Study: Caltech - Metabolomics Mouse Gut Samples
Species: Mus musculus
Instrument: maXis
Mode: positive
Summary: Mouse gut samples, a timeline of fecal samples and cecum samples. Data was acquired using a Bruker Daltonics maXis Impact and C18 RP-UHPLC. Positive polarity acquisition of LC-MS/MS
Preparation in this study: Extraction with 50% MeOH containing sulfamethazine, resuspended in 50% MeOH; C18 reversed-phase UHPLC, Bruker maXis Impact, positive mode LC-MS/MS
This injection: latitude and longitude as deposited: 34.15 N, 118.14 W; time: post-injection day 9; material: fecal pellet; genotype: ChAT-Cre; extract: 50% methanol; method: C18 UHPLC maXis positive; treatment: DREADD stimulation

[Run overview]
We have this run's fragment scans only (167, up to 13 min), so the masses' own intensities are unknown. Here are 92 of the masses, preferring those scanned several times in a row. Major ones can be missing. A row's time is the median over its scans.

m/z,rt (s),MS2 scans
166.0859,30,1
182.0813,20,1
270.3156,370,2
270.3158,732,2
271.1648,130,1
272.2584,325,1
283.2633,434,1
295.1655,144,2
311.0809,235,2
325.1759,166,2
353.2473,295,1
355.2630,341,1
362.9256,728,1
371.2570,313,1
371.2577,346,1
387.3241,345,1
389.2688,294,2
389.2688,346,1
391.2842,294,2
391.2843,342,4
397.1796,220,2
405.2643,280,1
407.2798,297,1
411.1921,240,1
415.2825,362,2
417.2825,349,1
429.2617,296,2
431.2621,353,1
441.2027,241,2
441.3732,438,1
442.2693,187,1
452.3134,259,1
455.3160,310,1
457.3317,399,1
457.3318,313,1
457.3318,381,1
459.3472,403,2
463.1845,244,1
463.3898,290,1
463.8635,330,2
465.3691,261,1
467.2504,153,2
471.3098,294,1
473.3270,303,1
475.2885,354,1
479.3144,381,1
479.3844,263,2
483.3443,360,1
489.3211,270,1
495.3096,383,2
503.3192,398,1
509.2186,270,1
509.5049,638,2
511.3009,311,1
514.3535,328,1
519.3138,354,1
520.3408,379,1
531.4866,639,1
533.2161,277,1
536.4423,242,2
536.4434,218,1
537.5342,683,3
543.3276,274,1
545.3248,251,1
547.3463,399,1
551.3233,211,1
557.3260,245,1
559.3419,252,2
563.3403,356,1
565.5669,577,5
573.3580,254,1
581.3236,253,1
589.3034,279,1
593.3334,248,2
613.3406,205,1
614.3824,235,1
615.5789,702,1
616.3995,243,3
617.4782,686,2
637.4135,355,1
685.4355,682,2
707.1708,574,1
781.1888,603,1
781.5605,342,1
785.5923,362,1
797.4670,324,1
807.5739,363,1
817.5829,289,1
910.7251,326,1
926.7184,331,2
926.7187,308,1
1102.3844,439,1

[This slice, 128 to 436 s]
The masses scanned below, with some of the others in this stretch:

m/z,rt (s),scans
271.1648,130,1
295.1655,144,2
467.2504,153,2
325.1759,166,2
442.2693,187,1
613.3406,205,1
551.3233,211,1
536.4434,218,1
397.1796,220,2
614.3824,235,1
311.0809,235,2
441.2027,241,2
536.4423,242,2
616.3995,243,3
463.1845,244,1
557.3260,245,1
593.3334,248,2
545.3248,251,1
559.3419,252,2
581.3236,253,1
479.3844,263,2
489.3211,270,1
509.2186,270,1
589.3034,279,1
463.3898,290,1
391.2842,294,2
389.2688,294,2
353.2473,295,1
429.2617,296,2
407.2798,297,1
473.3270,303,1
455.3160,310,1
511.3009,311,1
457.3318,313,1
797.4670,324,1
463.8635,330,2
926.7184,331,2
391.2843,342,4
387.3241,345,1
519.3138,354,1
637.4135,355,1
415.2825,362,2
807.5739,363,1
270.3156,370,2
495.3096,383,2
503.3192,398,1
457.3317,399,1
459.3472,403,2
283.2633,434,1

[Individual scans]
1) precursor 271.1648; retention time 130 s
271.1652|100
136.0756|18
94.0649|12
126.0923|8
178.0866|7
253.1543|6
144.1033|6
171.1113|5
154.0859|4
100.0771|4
Ion C13H23N2O4+, likely [M+H]+ of C13H22N2O4; structure open. This scan alone may not settle the call.
Assigned peaks: 94.0649: C6H8N+; 126.0923: C7H12NO+; 136.0756: C8H10NO+; 154.0859: C8H12NO2+; 178.0866: C10H12NO2+; 253.1543: C13H21N2O3+ (H2O lost); 271.1652: C13H23N2O4+ precursor

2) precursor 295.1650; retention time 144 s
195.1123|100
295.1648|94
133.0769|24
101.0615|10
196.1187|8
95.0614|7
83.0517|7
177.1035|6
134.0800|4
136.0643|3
Candidate ion formulas, none certain: C15H23N2O4+ 0.23.

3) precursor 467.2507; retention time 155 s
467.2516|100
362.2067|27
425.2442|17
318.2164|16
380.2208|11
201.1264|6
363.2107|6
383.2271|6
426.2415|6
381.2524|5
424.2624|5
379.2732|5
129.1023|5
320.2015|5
Ion C22H35N4O7+, likely [M+H]+ of C22H34N4O7; structure open. Likely class: Carboxylic acids and derivatives. This scan alone may not settle the call.
Ranked candidates for C22H34N4O7 [M+H]+: CC(=O)NC(CCCCN=c1ccn(CCCCC(NC(C)=O)C(=O)O)c(C)c1O)C(=O)O (11%); something else (89%)
Assigned peaks: 129.1023: C6H13N2O+; 201.1264: C12H15N3+•; 318.2164: C18H28N3O2+; 362.2067: C19H28N3O4+; 381.2524: C21H35NO5+•; 467.2516: C22H35N4O7+ precursor

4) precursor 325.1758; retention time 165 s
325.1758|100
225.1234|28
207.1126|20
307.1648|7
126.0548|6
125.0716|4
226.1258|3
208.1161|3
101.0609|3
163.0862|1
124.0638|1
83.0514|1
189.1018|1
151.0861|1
Ion C16H25N2O5+, likely [M+H]+ of C16H24N2O5; structure open. This scan alone may not settle the call.
Ranked candidates for C16H24N2O5 [M+H]+: Z-DAP(BOC)-OL, CC(C)(C)OC(=O)NCC(CO)NC(=O)OCc1ccccc1 (9%); CC(C)(C)OC(=O)NC(CO)CNC(=O)OCc1ccccc1 (6%); something else (85%)
Assigned peaks: 125.0716: C6H9N2O+; 126.0548: C6H8NO2+; 163.0862: C9H11N2O+; 207.1126: C11H15N2O2+; 225.1234: C11H17N2O3+; 307.1648: C16H23N2O4+ (H2O lost); 325.1758: C16H25N2O5+ precursor

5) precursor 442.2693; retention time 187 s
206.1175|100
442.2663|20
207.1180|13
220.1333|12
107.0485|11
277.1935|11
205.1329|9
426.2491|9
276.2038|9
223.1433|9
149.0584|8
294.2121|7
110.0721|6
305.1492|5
Ion C25H36N3O4+, likely [M+H]+ of C25H35N3O4; structure open. Likely class: Phenols.
Ranked candidates for C25H35N3O4 [M+H]+: NCCCCN(CCCNC(=O)CCc1ccc(O)cc1)C(=O)CCc1ccc(O)cc1 (in silico) (11%); O=C(CCc1ccc(O)cc1)NCCCCNCCCNC(=O)CCc1ccc(O)cc1 (in silico) (5%); something else (84%)
Assigned peaks: 107.0485: C7H7O+; 110.0721: C5H8N3+; 205.1329: C12H17N2O+; 206.1175: C12H16NO2+; 220.1333: C13H18NO2+; 223.1433: C12H19N2O2+; 305.1492: C16H21N2O4+; 442.2663: C25H36N3O4+ precursor

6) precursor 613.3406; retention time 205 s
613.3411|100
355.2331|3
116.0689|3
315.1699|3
Composition C26H54NaO14+; not identified further. Another ion of the same compound would help confirm this.

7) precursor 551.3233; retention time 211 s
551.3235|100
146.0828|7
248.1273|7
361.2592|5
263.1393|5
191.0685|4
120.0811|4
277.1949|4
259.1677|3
Ion C31H43N4O5+, likely [M+H]+ of C31H42N4O5; structure open.
Ranked candidates for C31H42N4O5 [M+H]+: COc1ccc(C=CC(=O)N2CCCCN(C=O)CCCNC(c3ccccc3)CC(=O)NCCC2)cc1OC (in silico) (17%); something else (83%)
Assigned peaks: 120.0811: C8H10N+; 191.0685: C9H9N3O2+•; 248.1273: C14H18NO3+; 259.1677: C15H21N3O+•; 263.1393: C14H19N2O3+; 277.1949: C21H25+; 361.2592: C20H33N4O2+; 551.3235: C31H43N4O5+ precursor

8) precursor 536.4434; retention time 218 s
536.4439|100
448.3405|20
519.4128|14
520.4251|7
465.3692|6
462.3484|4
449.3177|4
Ion C31H58N3O4+, likely [M+H]+ of C31H57N3O4; structure open. Likely class: Steroids and steroid derivatives.
Ranked candidates for C31H57N3O4 [M+H]+: CC(CCC(=O)NCCCNCCCCN)C1CCC2C3C(O)C(O)C4CC(O)CCC4(C)C3CCC12C (in silico) (13%); Spermidine-CA, CC(CCC(=O)NCCCNCCCCN)C1CCC2C3C(O)CC4CC(O)CCC4(C)C3CC(O)C12C (in silico) (3%); something else (84%)
Assigned peaks: 448.3405: C27H46NO4+ (C4H12N2 lost); 465.3692: C27H49N2O4+ (C4H9N lost); 520.4251: C31H56N2O4+•; 536.4439: C31H58N3O4+ precursor

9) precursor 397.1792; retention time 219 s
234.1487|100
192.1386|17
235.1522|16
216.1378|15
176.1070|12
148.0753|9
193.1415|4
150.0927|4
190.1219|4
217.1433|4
Tentative composition C19H29N2O5S+.
Assigned peaks: 148.0753: C9H10NO+; 176.1070: C11H14NO+; 192.1386: C12H18NO+; 216.1378: C14H18NO+; 234.1487: C14H20NO2+

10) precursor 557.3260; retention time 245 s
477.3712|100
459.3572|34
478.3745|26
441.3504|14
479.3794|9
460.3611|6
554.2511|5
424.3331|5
Tentative composition C28H49N2O7S+. Another ion of the same compound would help confirm this.

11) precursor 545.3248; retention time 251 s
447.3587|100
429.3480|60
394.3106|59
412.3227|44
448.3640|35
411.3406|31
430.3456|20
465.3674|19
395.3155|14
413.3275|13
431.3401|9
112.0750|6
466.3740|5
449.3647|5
Ion C27H49N2O7S+, likely [M+H]+ of C27H48N2O7S; structure open.

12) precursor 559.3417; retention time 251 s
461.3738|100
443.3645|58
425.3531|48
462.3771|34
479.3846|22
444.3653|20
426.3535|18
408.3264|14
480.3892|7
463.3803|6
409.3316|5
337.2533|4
Ion C28H51N2O7S+, likely [M+H]+ of C28H50N2O7S; structure open.

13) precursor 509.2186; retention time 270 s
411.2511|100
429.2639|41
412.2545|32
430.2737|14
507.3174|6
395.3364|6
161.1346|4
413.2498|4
Tentative composition C24H38NaO8S+. This spectrum alone may not be enough to confirm it.
Ranked candidates for C24H38O8S [M+Na]+: CC(CCC(=O)O)C1CCC2C3C(O)CC4CC(OS(=O)(=O)O)CCC4(C)C3CC(=O)C12C (in silico) (7%); CC(CCC(=O)O)C1CCC2C3C(OS(=O)(=O)O)CC4CC(=O)CCC4(C)C3CC(O)C12C (7%); something else (86%)
Assigned peaks: 411.2511: C24H36NaO4+ (H2O4S lost)

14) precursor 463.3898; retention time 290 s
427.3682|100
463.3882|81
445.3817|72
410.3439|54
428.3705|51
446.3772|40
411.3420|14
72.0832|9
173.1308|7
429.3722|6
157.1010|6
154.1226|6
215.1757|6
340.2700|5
Losses from the precursor: 2 H2O to 427.3682. Small ions: 157.1010 C12H13+, 154.1226 C9H16NO+.

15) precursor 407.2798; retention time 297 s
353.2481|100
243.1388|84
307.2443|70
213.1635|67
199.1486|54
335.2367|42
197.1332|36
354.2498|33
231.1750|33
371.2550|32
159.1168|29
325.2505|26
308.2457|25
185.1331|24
Likely 3-alpha-7-beta-12-keto, CC(CCC(=O)O)C1CCC2C3C(O)CC4CC(O)CCC4(C)C3CC(=O)C12C (C24H38O5, [M+H]+). Likely class: Steroids and steroid derivatives.
Ranked candidates for C24H38O5 [M+H]+: 3-alpha-7-beta-12-keto, CC(CCC(=O)O)C1CCC2C3C(O)CC4CC(O)CCC4(C)C3CC(=O)C12C (79%); CC(CCC(=O)O)C1CC(=O)C2C3CCC4CC(O)CCC4(C)C3CC(O)C12C (3%); something else (18%)
Assigned peaks: 159.1168: C12H15+; 185.1331: C14H17+; 197.1332: C15H17+; 199.1486: C15H19+; 213.1635: C16H21+; 231.1750: C16H23O+; 335.2367: C24H31O+; 353.2481: C24H33O2+ (3 H2O lost)

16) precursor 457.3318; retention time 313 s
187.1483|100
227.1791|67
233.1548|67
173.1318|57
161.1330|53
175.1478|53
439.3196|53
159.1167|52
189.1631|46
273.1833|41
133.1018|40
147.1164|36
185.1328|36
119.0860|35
Ion C29H45O4+, likely [M+H]+ of C29H44O4; structure open.
Ranked candidates for C29H44O4 [M+H]+: 30-Norhederagenin, C=C1CCC2(C(=O)O)CCC3(C)C(=CCC4C5(C)CCC(O)C(C)(CO)C5CCC43C)C2C1 (17%); something else (83%)
Assigned peaks: 119.0860: C9H11+; 133.1018: C10H13+; 147.1164: C11H15+; 159.1167: C12H15+; 161.1330: C12H17+; 173.1318: C13H17+; 175.1478: C13H19+; 185.1328: C14H17+; 187.1483: C14H19+; 189.1631: C14H21+; 227.1791: C17H23+; 439.3196: C29H43O3+ (H2O lost)

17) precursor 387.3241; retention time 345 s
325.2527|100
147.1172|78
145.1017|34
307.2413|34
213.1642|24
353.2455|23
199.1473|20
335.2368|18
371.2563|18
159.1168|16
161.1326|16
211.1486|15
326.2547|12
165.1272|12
Small ions: 165.1272 C11H17O+, 161.1326 C12H17+, 159.1168 C12H15+, 147.1172 C11H15+, 145.1017 C11H13+.

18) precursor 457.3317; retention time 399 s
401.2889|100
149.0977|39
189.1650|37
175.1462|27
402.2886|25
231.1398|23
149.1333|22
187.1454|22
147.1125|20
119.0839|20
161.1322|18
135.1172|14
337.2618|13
Composition C29H45O4+; not identified further. This scan alone may not settle the call. Much of the strong signal is not assigned to this ion.

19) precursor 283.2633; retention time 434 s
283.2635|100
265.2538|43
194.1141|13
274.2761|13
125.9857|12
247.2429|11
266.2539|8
Composition C18H35O2+; not identified further.

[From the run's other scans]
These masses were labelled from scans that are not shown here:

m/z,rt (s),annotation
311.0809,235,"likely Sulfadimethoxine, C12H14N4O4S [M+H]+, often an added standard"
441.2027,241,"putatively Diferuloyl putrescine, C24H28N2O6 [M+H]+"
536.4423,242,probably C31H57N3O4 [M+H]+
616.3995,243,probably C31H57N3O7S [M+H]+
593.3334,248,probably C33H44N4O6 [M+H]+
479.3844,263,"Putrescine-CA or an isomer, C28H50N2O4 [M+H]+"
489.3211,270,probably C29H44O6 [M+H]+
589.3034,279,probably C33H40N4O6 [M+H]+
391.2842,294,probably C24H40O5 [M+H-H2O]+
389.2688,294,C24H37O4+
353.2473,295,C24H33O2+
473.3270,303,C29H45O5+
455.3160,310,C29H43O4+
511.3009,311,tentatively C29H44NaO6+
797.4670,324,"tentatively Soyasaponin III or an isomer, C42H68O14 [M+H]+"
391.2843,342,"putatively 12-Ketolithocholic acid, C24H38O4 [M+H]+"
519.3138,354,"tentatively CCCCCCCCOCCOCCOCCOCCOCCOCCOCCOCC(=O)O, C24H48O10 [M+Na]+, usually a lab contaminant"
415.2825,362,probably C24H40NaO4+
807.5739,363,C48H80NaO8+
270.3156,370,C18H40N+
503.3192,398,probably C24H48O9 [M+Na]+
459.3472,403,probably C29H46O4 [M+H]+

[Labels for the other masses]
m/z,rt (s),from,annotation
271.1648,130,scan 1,probably C13H22N2O4 [M+H]+
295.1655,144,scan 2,not assigned
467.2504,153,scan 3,probably C22H34N4O7 [M+H]+
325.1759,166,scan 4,probably C16H24N2O5 [M+H]+
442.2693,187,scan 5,probably C25H35N3O4 [M+H]+
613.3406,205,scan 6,probably C26H54NaO14+
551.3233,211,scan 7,probably C31H42N4O5 [M+H]+
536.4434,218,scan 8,probably C31H57N3O4 [M+H]+
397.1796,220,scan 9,tentatively C19H29N2O5S+
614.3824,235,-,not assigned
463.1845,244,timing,probably [M+Na]+ of the molecule that gives 441.2027 (putatively Diferuloyl putrescine)
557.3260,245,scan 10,tentatively C28H49N2O7S+
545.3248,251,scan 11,probably C27H48N2O7S [M+H]+
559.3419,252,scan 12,probably C28H50N2O7S [M+H]+
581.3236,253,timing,probably [M+Na]+ of the molecule that gives 559.3419 (C28H50N2O7S)
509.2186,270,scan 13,tentatively C24H38NaO8S+
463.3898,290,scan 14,not assigned
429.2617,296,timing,probably [M+Na]+ of the molecule that gives 407.2798 (likely 3-alpha-7-beta-12-keto)
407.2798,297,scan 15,"likely 3-alpha-7-beta-12-keto, C24H38O5 [M+H]+"
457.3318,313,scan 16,probably C29H44O4 [M+H]+
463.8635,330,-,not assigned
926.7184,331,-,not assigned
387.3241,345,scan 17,not assigned
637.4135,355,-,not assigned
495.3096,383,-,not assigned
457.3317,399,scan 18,probably C29H45O4+ (the spectrum may be mixed)
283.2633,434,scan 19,probably C18H35O2+

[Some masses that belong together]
- At 241 s, 2 masses probably come from one molecule, putatively Diferuloyl putrescine (C24H28N2O6): 441.2027 [M+H]+ and 463.1845 [M+Na]+.
- At 252 s, 2 masses probably come from one molecule, C28H50N2O7S: 559.3419 [M+H]+ and 581.3236 [M+Na]+.
- At 297 s, 2 masses probably come from one molecule, likely 3-alpha-7-beta-12-keto (C24H38O5): 407.2798 [M+H]+ and 429.2617 [M+Na]+.